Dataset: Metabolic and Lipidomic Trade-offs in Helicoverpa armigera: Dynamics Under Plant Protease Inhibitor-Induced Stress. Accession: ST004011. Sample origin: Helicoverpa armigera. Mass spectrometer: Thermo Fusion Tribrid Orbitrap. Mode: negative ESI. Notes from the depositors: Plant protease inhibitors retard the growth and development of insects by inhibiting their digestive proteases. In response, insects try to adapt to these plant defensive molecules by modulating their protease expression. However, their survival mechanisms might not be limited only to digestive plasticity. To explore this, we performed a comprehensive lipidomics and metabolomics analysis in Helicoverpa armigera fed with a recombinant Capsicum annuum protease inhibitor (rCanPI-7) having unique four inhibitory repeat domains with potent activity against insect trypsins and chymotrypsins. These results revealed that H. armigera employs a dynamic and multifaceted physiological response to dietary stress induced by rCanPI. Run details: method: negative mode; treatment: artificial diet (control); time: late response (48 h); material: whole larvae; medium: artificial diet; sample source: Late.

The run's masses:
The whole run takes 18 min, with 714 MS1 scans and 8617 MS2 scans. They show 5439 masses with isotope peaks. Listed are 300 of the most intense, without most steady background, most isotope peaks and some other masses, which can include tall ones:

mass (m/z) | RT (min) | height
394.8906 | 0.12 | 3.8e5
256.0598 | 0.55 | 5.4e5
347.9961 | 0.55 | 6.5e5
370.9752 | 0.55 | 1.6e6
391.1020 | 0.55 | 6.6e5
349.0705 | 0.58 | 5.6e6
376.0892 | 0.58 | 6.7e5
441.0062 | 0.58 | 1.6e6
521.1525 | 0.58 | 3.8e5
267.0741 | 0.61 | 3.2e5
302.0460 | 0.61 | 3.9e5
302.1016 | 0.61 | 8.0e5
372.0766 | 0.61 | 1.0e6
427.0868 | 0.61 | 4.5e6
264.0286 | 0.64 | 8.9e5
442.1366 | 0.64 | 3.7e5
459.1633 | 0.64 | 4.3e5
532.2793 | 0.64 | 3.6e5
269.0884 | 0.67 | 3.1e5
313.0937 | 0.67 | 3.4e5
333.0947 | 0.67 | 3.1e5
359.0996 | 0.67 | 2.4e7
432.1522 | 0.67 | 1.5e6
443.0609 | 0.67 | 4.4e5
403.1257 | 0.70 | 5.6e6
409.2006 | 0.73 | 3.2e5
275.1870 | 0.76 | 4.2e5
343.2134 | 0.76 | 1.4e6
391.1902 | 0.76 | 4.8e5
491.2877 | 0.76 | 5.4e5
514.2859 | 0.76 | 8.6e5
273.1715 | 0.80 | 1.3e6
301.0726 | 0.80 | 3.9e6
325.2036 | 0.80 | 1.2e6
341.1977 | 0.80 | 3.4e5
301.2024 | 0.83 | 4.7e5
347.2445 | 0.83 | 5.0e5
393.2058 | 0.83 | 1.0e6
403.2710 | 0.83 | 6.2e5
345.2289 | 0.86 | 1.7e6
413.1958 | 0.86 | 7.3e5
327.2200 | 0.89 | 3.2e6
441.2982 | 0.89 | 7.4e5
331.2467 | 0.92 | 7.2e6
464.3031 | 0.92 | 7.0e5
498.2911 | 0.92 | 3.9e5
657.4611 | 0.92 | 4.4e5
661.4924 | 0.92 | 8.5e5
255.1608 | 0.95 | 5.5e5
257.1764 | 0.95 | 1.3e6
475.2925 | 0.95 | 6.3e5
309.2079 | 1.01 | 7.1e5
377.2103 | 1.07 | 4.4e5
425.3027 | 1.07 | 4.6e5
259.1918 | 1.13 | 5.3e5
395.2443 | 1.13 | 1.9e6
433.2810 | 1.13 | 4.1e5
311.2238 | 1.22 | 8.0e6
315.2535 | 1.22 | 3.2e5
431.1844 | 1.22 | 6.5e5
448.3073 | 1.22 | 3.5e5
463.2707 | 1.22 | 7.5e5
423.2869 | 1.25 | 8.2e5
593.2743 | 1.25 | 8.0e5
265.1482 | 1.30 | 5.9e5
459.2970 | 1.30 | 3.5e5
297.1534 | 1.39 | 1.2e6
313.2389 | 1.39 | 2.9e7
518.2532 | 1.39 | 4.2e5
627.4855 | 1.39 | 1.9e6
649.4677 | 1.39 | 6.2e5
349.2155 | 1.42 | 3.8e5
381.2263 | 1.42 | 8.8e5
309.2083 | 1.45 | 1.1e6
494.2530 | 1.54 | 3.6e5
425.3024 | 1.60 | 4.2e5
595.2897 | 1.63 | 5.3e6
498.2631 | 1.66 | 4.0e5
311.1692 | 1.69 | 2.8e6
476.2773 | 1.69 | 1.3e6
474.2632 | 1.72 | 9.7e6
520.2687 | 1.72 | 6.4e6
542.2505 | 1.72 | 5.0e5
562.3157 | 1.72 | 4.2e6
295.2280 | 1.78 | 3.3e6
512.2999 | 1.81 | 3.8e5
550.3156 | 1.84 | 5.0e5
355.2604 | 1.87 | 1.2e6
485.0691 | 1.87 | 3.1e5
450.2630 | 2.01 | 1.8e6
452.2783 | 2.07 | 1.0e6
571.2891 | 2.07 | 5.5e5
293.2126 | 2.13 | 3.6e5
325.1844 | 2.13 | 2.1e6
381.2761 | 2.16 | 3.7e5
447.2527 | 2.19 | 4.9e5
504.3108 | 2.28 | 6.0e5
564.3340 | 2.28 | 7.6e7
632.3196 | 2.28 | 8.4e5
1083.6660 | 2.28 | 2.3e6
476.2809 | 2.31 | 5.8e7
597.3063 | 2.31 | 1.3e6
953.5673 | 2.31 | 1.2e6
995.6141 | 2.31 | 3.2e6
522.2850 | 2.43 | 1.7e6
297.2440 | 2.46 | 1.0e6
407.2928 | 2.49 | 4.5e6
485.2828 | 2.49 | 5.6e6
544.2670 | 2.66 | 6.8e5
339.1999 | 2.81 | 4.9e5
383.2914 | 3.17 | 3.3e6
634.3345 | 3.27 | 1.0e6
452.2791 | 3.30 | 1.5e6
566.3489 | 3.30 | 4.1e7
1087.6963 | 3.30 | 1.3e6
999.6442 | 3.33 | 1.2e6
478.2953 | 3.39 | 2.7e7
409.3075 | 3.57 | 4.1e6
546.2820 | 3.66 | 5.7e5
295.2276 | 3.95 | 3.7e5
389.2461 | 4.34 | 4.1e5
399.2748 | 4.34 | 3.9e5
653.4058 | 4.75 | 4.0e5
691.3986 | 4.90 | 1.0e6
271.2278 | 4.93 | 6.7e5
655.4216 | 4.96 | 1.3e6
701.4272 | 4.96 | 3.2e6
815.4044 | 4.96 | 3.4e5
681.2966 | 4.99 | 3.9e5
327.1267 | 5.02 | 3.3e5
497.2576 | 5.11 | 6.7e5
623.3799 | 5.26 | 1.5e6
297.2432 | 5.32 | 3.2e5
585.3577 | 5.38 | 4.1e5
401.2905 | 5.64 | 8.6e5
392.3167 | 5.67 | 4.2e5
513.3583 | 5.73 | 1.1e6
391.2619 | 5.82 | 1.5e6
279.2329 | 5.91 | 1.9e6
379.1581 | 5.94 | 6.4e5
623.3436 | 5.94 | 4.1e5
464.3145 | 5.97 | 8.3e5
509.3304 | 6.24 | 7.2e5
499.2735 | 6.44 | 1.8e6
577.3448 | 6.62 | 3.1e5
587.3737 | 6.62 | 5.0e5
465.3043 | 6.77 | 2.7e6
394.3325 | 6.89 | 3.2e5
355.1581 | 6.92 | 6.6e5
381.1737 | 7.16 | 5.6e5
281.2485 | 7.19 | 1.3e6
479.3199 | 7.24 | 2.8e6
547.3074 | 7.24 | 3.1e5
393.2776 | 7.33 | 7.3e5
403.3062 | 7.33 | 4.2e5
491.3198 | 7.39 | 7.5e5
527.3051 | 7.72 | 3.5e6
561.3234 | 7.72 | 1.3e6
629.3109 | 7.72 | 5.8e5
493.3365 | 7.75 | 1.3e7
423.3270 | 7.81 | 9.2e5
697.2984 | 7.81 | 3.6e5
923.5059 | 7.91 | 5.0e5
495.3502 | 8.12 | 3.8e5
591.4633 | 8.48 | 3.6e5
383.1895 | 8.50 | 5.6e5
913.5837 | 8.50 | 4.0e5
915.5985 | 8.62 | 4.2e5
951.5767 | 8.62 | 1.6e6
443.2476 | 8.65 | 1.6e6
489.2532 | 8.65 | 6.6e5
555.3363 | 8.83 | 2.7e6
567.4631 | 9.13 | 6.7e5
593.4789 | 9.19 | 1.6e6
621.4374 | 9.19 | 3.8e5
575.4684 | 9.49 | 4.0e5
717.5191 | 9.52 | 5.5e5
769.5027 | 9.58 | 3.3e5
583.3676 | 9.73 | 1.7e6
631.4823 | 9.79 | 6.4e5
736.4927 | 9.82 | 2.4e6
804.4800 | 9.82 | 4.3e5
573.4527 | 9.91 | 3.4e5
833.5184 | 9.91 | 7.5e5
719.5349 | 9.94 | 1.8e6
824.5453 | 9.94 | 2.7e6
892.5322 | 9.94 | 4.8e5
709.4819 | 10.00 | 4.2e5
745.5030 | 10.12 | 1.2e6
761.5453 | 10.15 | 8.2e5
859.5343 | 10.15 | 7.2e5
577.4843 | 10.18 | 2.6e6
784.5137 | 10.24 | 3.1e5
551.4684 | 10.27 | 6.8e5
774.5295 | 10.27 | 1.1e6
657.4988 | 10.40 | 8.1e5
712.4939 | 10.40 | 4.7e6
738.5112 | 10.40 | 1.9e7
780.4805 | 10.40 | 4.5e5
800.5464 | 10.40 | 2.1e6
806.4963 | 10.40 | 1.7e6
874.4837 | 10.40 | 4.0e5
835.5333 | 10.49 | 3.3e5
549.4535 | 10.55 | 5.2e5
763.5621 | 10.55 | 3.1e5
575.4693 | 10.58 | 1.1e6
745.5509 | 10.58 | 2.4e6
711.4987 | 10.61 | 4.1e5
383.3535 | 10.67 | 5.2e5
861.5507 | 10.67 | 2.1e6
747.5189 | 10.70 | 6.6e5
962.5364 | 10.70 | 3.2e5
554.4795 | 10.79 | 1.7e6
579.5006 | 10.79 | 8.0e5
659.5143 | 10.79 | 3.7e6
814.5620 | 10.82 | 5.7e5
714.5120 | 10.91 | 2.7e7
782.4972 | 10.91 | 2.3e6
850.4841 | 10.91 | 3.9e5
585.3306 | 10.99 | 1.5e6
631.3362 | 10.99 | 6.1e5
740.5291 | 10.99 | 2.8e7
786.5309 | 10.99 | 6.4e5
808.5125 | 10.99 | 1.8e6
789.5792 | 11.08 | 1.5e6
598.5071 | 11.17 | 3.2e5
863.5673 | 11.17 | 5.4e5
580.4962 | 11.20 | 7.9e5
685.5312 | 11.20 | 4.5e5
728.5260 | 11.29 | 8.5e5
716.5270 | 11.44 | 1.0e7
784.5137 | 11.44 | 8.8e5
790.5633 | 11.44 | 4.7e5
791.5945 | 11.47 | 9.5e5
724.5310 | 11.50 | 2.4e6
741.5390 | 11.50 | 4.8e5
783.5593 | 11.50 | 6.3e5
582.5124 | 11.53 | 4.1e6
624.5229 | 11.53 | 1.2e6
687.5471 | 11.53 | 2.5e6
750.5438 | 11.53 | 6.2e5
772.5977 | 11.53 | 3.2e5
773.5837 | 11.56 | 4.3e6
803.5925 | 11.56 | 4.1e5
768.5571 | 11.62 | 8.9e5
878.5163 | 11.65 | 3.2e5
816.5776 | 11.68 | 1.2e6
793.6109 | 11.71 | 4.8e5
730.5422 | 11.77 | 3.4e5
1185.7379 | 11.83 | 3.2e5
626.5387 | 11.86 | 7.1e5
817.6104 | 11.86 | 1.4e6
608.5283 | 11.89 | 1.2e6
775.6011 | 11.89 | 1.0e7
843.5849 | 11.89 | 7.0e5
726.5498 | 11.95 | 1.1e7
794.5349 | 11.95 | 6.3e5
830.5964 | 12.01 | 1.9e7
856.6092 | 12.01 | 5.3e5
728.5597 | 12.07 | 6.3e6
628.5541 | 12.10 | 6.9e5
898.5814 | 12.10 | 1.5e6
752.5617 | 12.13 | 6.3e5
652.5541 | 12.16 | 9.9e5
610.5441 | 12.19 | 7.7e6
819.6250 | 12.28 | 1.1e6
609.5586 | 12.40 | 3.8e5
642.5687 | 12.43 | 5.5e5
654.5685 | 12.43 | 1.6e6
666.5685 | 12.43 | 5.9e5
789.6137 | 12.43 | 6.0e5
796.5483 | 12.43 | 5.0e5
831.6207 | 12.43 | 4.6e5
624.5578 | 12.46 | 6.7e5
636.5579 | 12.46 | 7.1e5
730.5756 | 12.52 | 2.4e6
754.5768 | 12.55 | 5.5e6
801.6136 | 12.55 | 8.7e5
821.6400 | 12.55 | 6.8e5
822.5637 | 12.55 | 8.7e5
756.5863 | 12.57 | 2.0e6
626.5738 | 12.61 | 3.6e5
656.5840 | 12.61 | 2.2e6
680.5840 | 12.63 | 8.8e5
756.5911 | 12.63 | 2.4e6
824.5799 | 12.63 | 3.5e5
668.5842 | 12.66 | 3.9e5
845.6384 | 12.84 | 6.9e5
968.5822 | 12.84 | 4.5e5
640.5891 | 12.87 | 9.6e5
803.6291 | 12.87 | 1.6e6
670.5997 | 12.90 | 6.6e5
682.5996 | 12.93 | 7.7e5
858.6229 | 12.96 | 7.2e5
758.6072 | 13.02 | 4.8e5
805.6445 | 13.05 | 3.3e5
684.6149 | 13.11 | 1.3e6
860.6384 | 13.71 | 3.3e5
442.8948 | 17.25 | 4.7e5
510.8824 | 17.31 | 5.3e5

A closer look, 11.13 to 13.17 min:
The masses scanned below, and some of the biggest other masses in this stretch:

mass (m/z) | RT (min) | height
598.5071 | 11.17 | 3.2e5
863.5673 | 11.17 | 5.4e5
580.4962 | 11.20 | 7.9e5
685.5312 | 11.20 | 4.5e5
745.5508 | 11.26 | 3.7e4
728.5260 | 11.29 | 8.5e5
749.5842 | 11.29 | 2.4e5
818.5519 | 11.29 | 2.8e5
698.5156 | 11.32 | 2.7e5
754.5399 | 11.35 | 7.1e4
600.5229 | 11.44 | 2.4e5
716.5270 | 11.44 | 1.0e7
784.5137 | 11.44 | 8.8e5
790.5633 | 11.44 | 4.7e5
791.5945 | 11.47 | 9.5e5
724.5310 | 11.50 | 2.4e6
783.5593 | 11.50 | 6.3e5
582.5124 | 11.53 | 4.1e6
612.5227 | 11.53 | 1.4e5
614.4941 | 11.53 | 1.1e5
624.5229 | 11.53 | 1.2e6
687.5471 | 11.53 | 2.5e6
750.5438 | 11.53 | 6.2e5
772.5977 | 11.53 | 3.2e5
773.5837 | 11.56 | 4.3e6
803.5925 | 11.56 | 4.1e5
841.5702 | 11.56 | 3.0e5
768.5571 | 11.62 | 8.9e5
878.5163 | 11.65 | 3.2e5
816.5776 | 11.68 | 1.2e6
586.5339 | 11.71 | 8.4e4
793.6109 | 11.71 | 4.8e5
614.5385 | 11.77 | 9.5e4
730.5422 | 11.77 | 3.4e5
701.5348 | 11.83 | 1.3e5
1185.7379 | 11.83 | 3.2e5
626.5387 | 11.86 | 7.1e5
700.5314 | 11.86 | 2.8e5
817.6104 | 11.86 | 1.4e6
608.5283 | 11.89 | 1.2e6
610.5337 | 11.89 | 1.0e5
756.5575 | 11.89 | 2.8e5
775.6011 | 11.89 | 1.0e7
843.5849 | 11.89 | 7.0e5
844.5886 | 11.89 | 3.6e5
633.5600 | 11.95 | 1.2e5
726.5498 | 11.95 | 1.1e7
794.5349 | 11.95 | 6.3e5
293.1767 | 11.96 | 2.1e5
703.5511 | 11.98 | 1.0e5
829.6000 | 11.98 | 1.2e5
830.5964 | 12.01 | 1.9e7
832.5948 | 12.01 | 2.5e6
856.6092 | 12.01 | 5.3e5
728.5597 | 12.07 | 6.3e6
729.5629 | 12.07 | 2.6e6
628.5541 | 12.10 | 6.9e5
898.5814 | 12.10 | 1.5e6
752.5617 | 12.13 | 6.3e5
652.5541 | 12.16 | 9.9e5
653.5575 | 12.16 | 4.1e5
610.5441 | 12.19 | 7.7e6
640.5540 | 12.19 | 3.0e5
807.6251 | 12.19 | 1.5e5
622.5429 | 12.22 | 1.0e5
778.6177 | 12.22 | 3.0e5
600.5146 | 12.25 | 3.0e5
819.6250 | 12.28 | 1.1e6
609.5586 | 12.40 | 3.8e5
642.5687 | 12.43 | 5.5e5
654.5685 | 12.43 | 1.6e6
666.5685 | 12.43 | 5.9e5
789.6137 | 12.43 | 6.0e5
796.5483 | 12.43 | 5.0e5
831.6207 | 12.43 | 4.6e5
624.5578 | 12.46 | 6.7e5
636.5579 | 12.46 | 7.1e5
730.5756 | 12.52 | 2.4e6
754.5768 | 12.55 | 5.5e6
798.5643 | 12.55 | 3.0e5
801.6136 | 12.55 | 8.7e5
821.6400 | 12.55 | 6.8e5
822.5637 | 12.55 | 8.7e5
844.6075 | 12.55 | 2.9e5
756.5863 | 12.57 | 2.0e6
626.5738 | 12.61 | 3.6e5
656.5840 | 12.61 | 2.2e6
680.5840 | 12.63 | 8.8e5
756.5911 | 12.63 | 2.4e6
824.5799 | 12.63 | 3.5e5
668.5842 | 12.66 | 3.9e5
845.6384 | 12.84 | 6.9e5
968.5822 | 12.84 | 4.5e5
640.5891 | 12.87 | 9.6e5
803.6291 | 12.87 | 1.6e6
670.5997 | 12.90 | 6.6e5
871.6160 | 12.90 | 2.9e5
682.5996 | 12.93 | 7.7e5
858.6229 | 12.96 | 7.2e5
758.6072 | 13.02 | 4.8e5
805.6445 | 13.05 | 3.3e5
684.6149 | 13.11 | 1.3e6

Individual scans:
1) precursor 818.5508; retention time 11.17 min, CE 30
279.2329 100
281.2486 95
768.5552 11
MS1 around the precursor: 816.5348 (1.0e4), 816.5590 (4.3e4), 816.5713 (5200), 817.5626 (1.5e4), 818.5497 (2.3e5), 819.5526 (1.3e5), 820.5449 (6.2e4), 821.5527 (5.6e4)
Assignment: Ion formula probably C44H82ClNO8P-. Estimated probability 0.66.
Peak formulas, by exact mass:
279.2329 C18H31O2-
281.2486 C18H33O2-

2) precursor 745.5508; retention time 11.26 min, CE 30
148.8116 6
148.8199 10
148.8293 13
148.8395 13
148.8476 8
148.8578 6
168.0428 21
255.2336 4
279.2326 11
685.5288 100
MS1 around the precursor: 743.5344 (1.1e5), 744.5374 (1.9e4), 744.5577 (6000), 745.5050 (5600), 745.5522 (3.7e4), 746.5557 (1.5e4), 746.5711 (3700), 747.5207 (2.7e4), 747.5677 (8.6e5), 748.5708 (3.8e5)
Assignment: Lipid: SM 34:2;O2 (C39H77N2O6P, [M+HCOO]-).
Peak formulas, by exact mass:
168.0428 C4H11NO4P-
255.2336 C16H31O2-
279.2326 C18H31O2-
685.5288 C38H74N2O6P-

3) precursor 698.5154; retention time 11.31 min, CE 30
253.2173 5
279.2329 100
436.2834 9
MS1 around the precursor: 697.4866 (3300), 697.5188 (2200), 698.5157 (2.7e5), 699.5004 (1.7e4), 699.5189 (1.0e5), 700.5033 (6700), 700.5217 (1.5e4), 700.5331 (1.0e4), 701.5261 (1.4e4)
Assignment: C39H73NO7P-; most likely C39H74NO7P as [M-H]-. No structure assigned. Estimated probability 1.00. Likely class: Glycerophospholipids.
Peak formulas, by exact mass:
253.2173 C16H29O2-
279.2329 C18H31O2-
436.2834 C21H43NO6P-

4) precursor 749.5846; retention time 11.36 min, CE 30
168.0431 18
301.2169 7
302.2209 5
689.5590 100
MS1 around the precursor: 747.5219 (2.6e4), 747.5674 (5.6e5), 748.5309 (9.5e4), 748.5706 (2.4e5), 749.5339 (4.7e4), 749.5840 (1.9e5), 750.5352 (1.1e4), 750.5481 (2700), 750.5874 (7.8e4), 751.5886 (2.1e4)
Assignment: [M+HCOO]- of SM 34:0;O2, C39H81N2O6P (rule-based lipid annotation).
Peak formulas, by exact mass:
168.0431 C4H11NO4P-
301.2169 C20H29O2-
689.5590 C38H78N2O6P-

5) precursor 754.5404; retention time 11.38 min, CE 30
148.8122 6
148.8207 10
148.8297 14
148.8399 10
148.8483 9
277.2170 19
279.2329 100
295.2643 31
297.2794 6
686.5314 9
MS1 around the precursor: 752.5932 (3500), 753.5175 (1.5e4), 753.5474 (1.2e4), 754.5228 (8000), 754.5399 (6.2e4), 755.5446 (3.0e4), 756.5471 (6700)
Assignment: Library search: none. Tentative formulas, best first: C42H77NO8P- 0.89. If right, neutral C42H78NO8P, [M-H]-. Under C42H77NO8P-: assigned product ions: 297.2794 C19H37O2-, 295.2643 C19H35O2-, 279.2329 C18H31O2-, 277.2170 C18H29O2-.

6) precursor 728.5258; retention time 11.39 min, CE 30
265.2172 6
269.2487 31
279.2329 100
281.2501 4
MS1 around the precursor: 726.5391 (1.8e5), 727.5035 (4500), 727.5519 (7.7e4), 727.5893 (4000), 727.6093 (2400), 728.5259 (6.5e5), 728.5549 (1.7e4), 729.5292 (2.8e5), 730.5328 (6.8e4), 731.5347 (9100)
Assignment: phosphatidylethanolamine; PE 17:0_18:2; C40H76NO8P; [M-H]-.
Peak formulas, by exact mass:
265.2172 C17H29O2-
269.2487 C17H33O2-
279.2329 C18H31O2-
281.2501 C18H33O2-

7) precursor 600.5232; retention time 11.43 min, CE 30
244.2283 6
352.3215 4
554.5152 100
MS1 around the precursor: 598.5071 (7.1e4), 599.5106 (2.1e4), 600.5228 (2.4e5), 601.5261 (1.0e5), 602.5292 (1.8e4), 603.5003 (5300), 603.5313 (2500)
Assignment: Composition C35H70NO6-; not identified further. Estimated probability 0.99. Likely class: Sphingolipids.
Peak formulas, by exact mass:
244.2283 C14H30NO2-
352.3215 C22H42NO2-
554.5152 C34H68NO4-

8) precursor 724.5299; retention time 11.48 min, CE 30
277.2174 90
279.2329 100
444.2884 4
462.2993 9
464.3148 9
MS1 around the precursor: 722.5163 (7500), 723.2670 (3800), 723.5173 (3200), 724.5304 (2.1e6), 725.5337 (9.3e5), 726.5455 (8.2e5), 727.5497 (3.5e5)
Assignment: [M-H]- of PE O-36:4, C41H76NO7P. Estimated probability 0.92.
Peak formulas, by exact mass:
277.2174 C18H29O2-
279.2329 C18H31O2-
444.2884 C23H43NO5P-
462.2993 C23H45NO6P-
464.3148 C23H47NO6P-

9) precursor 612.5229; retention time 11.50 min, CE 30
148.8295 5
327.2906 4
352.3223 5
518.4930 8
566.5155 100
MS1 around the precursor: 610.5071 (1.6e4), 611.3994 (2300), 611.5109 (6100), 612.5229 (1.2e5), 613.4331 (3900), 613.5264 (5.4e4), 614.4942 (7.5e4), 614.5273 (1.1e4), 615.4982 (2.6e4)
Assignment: Composition C36H70NO6-; not identified further. Estimated probability 0.99. Likely class: Organooxygen compounds.
Peak formulas, by exact mass:
327.2906 C20H39O3-
352.3223 C22H42NO2-
518.4930 C34H64NO2-
566.5155 C35H68NO4-

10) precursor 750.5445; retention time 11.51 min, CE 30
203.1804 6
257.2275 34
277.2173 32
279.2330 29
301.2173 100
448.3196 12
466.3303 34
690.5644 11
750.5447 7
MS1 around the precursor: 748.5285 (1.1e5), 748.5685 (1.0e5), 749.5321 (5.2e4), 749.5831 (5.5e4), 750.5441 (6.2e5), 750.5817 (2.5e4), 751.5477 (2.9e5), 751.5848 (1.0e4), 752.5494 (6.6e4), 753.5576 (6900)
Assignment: [M-H]- of PE O-38:5, C43H78NO7P. Estimated probability 0.90.
Peak formulas, by exact mass:
203.1804 C15H23-
257.2275 C19H29-
277.2173 C18H29O2-
279.2330 C18H31O2-
301.2173 C20H29O2-
448.3196 C23H47NO5P-
466.3303 C23H49NO6P-
750.5447 C43H77NO7P- precursor

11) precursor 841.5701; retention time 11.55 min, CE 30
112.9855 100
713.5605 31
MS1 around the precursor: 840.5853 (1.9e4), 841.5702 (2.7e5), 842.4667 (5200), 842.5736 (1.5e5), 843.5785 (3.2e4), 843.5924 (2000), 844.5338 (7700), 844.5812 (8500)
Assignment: Composition C43H83N2NaO10P-; not identified further. Another ion of the same compound would help confirm this. Estimated probability 0.94.
Peak formulas, by exact mass:
112.9855 C2H2NaO4-

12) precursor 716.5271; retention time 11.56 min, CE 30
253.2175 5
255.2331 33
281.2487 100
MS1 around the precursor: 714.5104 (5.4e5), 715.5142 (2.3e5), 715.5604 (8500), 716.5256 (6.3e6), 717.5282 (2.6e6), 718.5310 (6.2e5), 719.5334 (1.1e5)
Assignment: [M-H]- of PE 16:0_18:1, C39H76NO8P (rule-based lipid annotation).
Peak formulas, by exact mass:
253.2175 C16H29O2-
255.2331 C16H31O2-
281.2487 C18H33O2-

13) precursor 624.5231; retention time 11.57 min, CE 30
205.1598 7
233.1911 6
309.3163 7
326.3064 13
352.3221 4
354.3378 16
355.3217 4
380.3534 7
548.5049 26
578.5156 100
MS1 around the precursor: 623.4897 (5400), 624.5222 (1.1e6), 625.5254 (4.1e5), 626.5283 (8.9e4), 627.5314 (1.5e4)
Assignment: Composition C37H70NO6-; not identified further. Estimated probability 0.97. Likely class: Fatty Acyls.
Peak formulas, by exact mass:
205.1598 C14H21O-
233.1911 C16H25O-
309.3163 C21H41O-
326.3064 C20H40NO2-
352.3221 C22H42NO2-
354.3378 C22H44NO2-
355.3217 C22H43O3-
380.3534 C24H46NO2-
548.5049 C35H66NO3-
578.5156 C36H68NO4-

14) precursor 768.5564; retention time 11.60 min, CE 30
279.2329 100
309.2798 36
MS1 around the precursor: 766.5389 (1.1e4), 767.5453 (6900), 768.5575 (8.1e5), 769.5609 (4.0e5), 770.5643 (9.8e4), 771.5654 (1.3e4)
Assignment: [M-H]- of PE 18:2_20:1, C43H80NO8P (rule-based lipid annotation).
Peak formulas, by exact mass:
279.2329 C18H31O2-
309.2798 C20H37O2-

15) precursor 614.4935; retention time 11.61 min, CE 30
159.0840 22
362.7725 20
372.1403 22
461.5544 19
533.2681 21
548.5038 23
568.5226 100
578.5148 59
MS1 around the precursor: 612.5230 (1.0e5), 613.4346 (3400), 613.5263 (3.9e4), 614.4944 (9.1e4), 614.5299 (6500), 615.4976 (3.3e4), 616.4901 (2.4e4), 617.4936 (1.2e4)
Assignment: Ion formula probably C36H69ClNO4-. Much of the strong signal is not assigned to this ion.

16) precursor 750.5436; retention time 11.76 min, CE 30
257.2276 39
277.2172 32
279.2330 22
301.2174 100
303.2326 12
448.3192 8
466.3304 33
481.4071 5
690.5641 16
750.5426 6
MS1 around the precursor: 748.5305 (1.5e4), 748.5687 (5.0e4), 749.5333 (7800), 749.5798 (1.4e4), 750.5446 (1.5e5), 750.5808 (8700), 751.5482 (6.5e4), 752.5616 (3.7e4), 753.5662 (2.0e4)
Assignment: Probably PE O-38:5, C43H78NO7P, as [M-H]-. Estimated probability 0.89.
Peak formulas, by exact mass:
257.2276 C19H29-
277.2172 C18H29O2-
279.2330 C18H31O2-
301.2174 C20H29O2-
303.2326 C20H31O2-
448.3192 C23H47NO5P-
466.3304 C23H49NO6P-
481.4071 C33H53O2-
750.5426 C43H77NO7P- precursor

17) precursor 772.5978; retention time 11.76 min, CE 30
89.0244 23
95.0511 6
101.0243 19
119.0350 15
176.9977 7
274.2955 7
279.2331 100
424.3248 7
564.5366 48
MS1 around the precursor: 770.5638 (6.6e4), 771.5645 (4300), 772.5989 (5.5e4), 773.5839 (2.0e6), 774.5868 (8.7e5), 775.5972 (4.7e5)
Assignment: Ion formula probably C43H82NO10-. Estimated probability 0.89.
Peak formulas, by exact mass:
89.0244 C3H5O3-
95.0511 C6H7O-
101.0243 C4H5O3-
119.0350 C4H7O4-
279.2331 C18H31O2-
424.3248 C28H42NO2-
564.5366 C36H70NO3-

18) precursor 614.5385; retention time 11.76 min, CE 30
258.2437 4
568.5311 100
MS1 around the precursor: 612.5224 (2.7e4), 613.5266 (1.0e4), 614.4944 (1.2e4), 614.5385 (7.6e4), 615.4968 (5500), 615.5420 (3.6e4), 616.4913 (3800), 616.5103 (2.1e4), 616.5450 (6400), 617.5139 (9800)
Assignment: Composition C36H72NO6-; not identified further. Estimated probability 1.00. Likely class: Sphingolipids.
Peak formulas, by exact mass:
258.2437 C15H32NO2-
568.5311 C35H70NO4-

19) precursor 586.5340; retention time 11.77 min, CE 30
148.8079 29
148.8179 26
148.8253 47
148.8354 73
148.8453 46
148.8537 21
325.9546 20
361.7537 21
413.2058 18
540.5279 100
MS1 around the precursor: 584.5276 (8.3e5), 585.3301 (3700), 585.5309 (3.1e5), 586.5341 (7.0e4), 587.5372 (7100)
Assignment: Likely inorganic or metal-containing ion. Estimated probability 0.65.

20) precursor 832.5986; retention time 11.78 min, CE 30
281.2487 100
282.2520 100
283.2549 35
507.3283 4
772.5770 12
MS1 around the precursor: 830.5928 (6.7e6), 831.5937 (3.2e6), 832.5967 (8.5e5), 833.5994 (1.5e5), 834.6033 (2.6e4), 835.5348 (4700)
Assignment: C45H85NO10P-; most likely C44H84NO8P as [M+HCOO]-. No structure assigned. Estimated probability 0.85. Likely class: Glycerophospholipids. The selected precursor is its M+2 isotope peak.

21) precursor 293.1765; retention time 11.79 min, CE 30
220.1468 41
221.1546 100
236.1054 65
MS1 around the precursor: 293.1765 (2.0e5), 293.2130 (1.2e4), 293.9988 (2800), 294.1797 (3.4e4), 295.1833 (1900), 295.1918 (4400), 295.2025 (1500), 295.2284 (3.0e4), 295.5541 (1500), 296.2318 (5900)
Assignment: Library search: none. Tentative formulas, best first: C17H25O4- 0.90.

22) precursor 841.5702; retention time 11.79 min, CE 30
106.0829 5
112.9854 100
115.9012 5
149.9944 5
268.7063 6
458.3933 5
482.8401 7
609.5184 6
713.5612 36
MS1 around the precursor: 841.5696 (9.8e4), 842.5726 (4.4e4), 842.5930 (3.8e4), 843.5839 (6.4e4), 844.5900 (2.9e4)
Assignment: Ion formula probably C43H83N2NaO10P-. Another ion of the same compound would help confirm this. Estimated probability 0.80.
Peak formulas, by exact mass:
112.9854 C2H2NaO4-
149.9944 CH6NNaO4P-

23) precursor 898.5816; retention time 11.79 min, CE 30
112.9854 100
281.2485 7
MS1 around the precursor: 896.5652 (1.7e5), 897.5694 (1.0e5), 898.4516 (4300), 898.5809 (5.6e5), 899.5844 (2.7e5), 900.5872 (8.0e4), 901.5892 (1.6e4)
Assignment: Ion formula probably C46H86NNaO12P-. Another ion of the same compound would help confirm this. Estimated probability 0.73.
Peak formulas, by exact mass:
112.9854 C2H2NaO4-
281.2485 C18H33O2-

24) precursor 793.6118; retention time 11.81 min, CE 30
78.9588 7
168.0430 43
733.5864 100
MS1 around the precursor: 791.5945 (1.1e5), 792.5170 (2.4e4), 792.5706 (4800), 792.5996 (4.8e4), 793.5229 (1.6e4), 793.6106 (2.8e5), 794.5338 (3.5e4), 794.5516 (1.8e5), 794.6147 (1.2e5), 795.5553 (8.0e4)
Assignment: Probably SM 36:0;O3, C41H85N2O7P, as [M+HCOO]-. Estimated probability 0.76.
Peak formulas, by exact mass:
78.9588 O3P-
168.0430 C4H11NO4P-
733.5864 C40H82N2O7P-

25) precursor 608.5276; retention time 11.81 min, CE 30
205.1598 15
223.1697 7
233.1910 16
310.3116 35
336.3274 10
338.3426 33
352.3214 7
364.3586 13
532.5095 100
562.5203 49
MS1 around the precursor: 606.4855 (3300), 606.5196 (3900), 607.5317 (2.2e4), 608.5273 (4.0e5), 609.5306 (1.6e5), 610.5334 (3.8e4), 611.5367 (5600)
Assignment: Ion formula probably C37H70NO5-. Estimated probability 0.81.
Peak formulas, by exact mass:
205.1598 C14H21O-
223.1697 C14H23O2-
233.1910 C16H25O-
310.3116 C20H40NO-
336.3274 C22H42NO-
338.3426 C22H44NO-
352.3214 C22H42NO2-
364.3586 C24H46NO-
532.5095 C35H66NO2-
562.5203 C36H68NO3-

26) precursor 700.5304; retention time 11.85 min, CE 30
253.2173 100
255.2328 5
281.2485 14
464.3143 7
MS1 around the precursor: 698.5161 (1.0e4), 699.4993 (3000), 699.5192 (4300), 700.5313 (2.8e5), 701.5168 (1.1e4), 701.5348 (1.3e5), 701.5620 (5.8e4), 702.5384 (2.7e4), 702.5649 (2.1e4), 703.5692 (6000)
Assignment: C39H75NO7P-; most likely C39H76NO7P as [M-H]-. No structure assigned. Estimated probability 0.99. Likely class: Glycerophospholipids.
Peak formulas, by exact mass:
253.2173 C16H29O2-
255.2328 C16H31O2-
281.2485 C18H33O2-
464.3143 C23H47NO6P-

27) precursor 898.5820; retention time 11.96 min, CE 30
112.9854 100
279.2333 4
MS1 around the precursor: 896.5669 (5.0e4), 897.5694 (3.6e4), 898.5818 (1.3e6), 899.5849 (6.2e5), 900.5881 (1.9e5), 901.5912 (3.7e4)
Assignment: Composition C46H86NNaO12P-; not identified further. Another ion of the same compound would help confirm this. Estimated probability 0.91.
Peak formulas, by exact mass:
112.9854 C2H2NaO4-
279.2333 C18H31O2-

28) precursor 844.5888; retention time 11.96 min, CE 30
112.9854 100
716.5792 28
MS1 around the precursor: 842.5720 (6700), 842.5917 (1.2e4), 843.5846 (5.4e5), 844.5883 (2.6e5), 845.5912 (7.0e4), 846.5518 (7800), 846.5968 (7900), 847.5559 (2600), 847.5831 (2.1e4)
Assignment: Ion formula probably C46H85NO10P-. The selected precursor is its M+2 isotope peak.

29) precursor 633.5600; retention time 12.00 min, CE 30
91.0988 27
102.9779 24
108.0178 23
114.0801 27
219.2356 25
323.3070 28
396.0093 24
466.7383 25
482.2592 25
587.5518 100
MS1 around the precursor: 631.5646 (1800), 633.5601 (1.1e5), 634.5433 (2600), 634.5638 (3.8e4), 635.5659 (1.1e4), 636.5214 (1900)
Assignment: Ion formula probably C39H73N2O4-. Estimated probability 0.82.
Peak formulas, by exact mass:
323.3070 C20H39N2O-
587.5518 C38H71N2O2-

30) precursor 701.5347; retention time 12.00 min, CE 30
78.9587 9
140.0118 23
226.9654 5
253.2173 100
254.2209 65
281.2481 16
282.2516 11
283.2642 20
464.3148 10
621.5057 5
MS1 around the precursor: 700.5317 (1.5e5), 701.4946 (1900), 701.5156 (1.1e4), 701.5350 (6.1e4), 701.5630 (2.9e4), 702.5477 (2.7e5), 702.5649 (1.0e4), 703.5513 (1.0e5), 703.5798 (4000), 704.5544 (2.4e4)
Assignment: Probably PE O-34:2, C39H76NO7P, as [M-H]-. The selected precursor is its M+1 isotope peak. Estimated probability 0.80.

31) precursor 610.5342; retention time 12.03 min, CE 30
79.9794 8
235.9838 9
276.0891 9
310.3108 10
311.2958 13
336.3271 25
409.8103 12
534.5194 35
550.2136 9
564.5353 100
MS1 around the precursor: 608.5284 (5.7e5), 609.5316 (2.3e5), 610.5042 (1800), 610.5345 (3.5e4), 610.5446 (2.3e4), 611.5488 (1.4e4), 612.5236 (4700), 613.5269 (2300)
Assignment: Likely inorganic or metal-containing ion. Estimated probability 0.80.

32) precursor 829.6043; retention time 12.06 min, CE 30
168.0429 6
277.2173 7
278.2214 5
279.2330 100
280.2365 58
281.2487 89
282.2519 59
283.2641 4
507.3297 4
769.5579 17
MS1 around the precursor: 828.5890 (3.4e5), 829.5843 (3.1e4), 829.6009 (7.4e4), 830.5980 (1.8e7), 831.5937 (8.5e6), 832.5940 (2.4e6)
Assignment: Composition C43H87N2NaO9P-; not identified further. Another ion of the same compound would help confirm this. Estimated probability 0.90.
Peak formulas, by exact mass:
277.2173 C18H29O2-
279.2330 C18H31O2-
281.2487 C18H33O2-
283.2641 C18H35O2-

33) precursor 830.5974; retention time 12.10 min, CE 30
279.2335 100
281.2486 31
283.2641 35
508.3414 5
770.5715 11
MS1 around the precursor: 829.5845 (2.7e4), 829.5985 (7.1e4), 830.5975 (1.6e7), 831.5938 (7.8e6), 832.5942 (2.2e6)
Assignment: Level 3: PC 36:2 | C44H84NO8P | [M+HCOO]-.
Peak formulas, by exact mass:
279.2335 C18H31O2-
281.2486 C18H33O2-
283.2641 C18H35O2-
508.3414 C25H51NO7P-
770.5715 C43H81NO8P-

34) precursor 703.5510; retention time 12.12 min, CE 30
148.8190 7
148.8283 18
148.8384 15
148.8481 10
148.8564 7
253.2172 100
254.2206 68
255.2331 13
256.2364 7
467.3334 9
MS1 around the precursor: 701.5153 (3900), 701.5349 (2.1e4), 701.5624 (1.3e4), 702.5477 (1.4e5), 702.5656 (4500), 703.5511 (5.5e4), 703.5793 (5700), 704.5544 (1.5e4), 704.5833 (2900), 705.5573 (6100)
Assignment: Probably PE O-34:1, C39H78NO7P, as [M-H]-. The selected precursor is its M+1 isotope peak. Estimated probability 0.76.

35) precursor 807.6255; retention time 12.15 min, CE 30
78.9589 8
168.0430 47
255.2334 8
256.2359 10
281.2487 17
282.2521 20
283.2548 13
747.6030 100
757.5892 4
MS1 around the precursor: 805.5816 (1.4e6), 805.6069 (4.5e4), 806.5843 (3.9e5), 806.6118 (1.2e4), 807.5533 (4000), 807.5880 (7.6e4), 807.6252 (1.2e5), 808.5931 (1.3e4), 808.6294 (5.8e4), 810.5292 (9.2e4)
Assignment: [M+HCOO]- of SM 37:0;O3, C42H87N2O7P. Estimated probability 0.92.
Peak formulas, by exact mass:
78.9589 O3P-
168.0430 C4H11NO4P-
255.2334 C16H31O2-
281.2487 C18H33O2-
747.6030 C41H84N2O7P-
757.5892 C42H82N2O7P-

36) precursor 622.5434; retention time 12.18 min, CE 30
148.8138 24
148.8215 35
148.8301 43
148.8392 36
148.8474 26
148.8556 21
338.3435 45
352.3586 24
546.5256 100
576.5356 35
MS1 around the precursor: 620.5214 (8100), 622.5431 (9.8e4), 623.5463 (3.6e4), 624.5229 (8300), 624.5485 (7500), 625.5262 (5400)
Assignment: Composition C38H72NO5-; not identified further.

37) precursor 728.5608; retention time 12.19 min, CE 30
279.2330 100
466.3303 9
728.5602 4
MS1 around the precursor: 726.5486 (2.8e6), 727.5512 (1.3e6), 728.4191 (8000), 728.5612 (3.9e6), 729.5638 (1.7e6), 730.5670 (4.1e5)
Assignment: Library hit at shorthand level: PE O-36:2 | C41H80NO7P | [M-H]-. Sum composition; the individual chains are not resolved. Class: ether phosphatidylethanolamine.
Peak formulas, by exact mass:
279.2330 C18H31O2-
466.3303 C23H49NO6P-
728.5602 C41H79NO7P- precursor

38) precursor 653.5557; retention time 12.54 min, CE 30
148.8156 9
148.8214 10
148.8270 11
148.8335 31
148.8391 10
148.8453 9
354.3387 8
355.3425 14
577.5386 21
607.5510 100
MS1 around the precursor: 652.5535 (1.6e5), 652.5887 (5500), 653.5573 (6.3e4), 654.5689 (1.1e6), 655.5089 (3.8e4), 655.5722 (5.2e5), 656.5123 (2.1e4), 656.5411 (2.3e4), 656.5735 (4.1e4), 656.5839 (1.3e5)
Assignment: Composition C39H74NO6-; not identified further. The selected precursor is its M+1 isotope peak. Estimated probability 0.90.

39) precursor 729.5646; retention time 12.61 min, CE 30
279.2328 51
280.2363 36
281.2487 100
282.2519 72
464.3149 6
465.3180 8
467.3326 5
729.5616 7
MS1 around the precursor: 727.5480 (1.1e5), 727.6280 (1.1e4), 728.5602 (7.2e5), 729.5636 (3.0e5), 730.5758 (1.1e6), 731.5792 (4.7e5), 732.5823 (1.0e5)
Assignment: Probably PE O-36:2, C41H80NO7P, as [M-H]-. The selected precursor is its M+1 isotope peak. Estimated probability 0.84.

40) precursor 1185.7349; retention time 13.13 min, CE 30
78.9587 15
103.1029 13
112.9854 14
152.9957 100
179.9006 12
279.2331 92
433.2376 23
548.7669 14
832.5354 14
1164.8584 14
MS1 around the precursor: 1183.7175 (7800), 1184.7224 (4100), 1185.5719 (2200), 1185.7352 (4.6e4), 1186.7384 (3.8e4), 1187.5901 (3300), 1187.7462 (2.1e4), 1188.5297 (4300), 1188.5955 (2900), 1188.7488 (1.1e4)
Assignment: C63H111O16P2-; most likely C63H112O16P2 as [M-H]-. No structure assigned. Estimated probability 0.70.
Peak formulas, by exact mass:
78.9587 O3P-
152.9957 C3H6O5P-
279.2331 C18H31O2-

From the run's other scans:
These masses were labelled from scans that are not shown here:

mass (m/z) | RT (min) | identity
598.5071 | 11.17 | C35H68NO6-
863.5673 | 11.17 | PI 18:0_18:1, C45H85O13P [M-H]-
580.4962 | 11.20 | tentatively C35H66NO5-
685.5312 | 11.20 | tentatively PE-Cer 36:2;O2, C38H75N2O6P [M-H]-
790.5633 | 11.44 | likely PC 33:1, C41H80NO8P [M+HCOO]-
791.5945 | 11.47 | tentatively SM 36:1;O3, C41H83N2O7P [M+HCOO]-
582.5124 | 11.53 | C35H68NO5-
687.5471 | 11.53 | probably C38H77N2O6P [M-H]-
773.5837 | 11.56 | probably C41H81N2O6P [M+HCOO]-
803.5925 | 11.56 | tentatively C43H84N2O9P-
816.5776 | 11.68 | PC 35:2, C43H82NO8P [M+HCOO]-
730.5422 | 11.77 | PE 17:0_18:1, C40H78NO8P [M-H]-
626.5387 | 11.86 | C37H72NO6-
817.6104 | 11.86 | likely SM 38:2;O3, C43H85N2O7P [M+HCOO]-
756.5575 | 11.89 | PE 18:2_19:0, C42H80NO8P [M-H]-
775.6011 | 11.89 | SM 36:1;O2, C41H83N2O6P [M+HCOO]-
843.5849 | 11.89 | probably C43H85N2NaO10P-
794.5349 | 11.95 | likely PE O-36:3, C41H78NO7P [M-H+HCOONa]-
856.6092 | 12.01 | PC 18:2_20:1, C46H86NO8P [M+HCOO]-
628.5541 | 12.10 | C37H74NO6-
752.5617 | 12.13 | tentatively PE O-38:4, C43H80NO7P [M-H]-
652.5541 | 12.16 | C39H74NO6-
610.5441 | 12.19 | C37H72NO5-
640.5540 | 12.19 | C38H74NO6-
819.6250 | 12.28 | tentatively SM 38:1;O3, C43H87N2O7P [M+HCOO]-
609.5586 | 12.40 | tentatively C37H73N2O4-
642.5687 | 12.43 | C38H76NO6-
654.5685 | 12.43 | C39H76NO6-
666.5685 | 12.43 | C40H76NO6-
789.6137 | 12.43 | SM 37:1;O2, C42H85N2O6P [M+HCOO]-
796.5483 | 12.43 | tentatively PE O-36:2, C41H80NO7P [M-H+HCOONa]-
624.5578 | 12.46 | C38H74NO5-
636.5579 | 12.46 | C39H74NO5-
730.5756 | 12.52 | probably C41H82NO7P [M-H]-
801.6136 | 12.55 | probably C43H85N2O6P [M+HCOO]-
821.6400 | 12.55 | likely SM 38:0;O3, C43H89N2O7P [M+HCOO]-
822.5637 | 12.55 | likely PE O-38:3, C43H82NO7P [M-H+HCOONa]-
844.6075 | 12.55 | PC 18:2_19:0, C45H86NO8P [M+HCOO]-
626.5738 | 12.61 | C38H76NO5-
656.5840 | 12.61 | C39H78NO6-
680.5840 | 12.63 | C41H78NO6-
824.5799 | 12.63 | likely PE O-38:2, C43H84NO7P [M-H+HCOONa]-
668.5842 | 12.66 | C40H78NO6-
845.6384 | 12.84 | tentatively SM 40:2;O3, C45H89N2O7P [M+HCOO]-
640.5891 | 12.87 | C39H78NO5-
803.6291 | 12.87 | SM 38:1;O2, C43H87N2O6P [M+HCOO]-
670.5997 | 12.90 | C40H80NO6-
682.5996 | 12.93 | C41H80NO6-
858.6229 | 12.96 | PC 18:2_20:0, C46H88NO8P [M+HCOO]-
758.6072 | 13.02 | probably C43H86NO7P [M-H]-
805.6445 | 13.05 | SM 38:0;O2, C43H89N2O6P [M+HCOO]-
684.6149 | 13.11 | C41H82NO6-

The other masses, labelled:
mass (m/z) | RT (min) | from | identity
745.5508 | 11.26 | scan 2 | SM 34:2;O2, C39H77N2O6P [M+HCOO]-
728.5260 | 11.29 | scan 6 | PE 17:0_18:2, C40H76NO8P [M-H]-
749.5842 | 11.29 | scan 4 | SM 34:0;O2, C39H81N2O6P [M+HCOO]-
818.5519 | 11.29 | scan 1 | tentatively C44H82ClNO8P-
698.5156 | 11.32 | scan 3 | probably C39H74NO7P [M-H]-
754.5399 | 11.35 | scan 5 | unknown
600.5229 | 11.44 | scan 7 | C35H70NO6-
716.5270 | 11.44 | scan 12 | PE 16:0_18:1, C39H76NO8P [M-H]-
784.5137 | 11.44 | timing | probably [M-H+HCOONa]- of the molecule that gives 716.5270 (PE 16:0_18:1)
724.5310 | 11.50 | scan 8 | PE O-36:4, C41H76NO7P [M-H]-
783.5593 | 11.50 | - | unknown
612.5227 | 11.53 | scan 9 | C36H70NO6-
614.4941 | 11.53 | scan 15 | tentatively C36H69ClNO4- (the spectrum may be mixed)
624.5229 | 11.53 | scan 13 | C37H70NO6-
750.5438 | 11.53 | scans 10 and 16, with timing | PE O-38:5, C43H78NO7P [M-H]-, though it may just be [M+NO3]- of the molecule that gives 687.5471 (C38H77N2O6P)
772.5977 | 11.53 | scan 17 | tentatively C43H82NO10-
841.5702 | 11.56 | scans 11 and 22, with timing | probably [M+HCOO+HCOONa]- of the molecule that gives 773.5837 (C41H81N2O6P)
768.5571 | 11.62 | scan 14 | PE 18:2_20:1, C43H80NO8P [M-H]-
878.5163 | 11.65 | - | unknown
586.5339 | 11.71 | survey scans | probably an isotope peak of 584.5276
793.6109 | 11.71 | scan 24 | likely SM 36:0;O3, C41H85N2O7P [M+HCOO]-
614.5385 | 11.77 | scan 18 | C36H72NO6-
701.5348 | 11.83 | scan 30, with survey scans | probably an isotope peak of 700.5314
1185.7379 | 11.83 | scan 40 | probably C63H112O16P2 [M-H]-
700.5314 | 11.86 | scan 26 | probably C39H76NO7P [M-H]-
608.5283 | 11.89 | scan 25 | tentatively C37H70NO5-
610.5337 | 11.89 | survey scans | probably an isotope peak of 608.5283
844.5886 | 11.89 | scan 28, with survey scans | probably an isotope peak of 843.5849
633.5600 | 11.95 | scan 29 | tentatively C39H73N2O4-
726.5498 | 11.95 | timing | probably [M-H]- of the molecule that gives 794.5349 (likely PE O-36:3)
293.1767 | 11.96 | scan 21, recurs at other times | unknown (perhaps background, or a peak's tail)
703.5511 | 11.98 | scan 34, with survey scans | probably an isotope peak of 702.5476
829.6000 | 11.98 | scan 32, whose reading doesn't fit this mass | unknown
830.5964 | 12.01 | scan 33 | PC 36:2, C44H84NO8P [M+HCOO]-
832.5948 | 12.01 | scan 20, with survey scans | probably an isotope peak of 830.5964
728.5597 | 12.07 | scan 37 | putatively PE O-36:2, C41H80NO7P [M-H]-
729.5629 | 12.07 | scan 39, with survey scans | probably an isotope peak of 728.5597
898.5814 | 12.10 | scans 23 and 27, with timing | probably [M+HCOO+HCOONa]- of the molecule that gives 830.5964 (PC 36:2)
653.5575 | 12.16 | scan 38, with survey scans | probably an isotope peak of 652.5541
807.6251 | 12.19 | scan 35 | SM 37:0;O3, C42H87N2O7P [M+HCOO]-
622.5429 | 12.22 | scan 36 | probably C38H72NO5-
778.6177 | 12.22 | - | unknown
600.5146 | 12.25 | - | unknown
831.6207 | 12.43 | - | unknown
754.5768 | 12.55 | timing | probably [M-H]- of the molecule that gives 822.5637 (likely PE O-38:3)
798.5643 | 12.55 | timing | probably [M-H+HCOONa]- of the molecule that gives 730.5756 (C41H82NO7P)
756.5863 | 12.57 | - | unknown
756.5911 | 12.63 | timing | probably [M-H]- of the molecule that gives 824.5799 (likely PE O-38:2)
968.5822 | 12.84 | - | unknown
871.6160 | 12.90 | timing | probably [M+HCOO+HCOONa]- of the molecule that gives 803.6291 (SM 38:1;O2)

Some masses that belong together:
- At 11.44 min, 2 masses probably come from one molecule, PE 16:0_18:1 (C39H76NO8P): 716.5270 [M-H]- and 784.5137 [M-H+HCOONa]-.
- At 11.56 min, 2 masses probably come from one molecule, C41H81N2O6P: 773.5837 [M+HCOO]- and 841.5702 [M+HCOO+HCOONa]-.
- At 11.95 min, 2 masses probably come from one molecule, likely PE O-36:3 (C41H78NO7P): 794.5349 [M-H+HCOONa]- and 726.5498 [M-H]-.
- At 12.01 min, 2 masses probably come from one molecule, PC 36:2 (C44H84NO8P): 830.5964 [M+HCOO]- and 898.5814 [M+HCOO+HCOONa]-.
- At 12.52 min, 2 masses probably come from one molecule, C41H82NO7P: 730.5756 [M-H]- and 798.5643 [M-H+HCOONa]-.
- At 12.55 min, 2 masses probably come from one molecule, likely PE O-38:3 (C43H82NO7P): 822.5637 [M-H+HCOONa]- and 754.5768 [M-H]-.
- At 12.63 min, 2 masses probably come from one molecule, likely PE O-38:2 (C43H84NO7P): 824.5799 [M-H+HCOONa]- and 756.5911 [M-H]-.
- At 12.87 min, 2 masses probably come from one molecule, SM 38:1;O2 (C43H87N2O6P): 803.6291 [M+HCOO]- and 871.6160 [M+HCOO+HCOONa]-.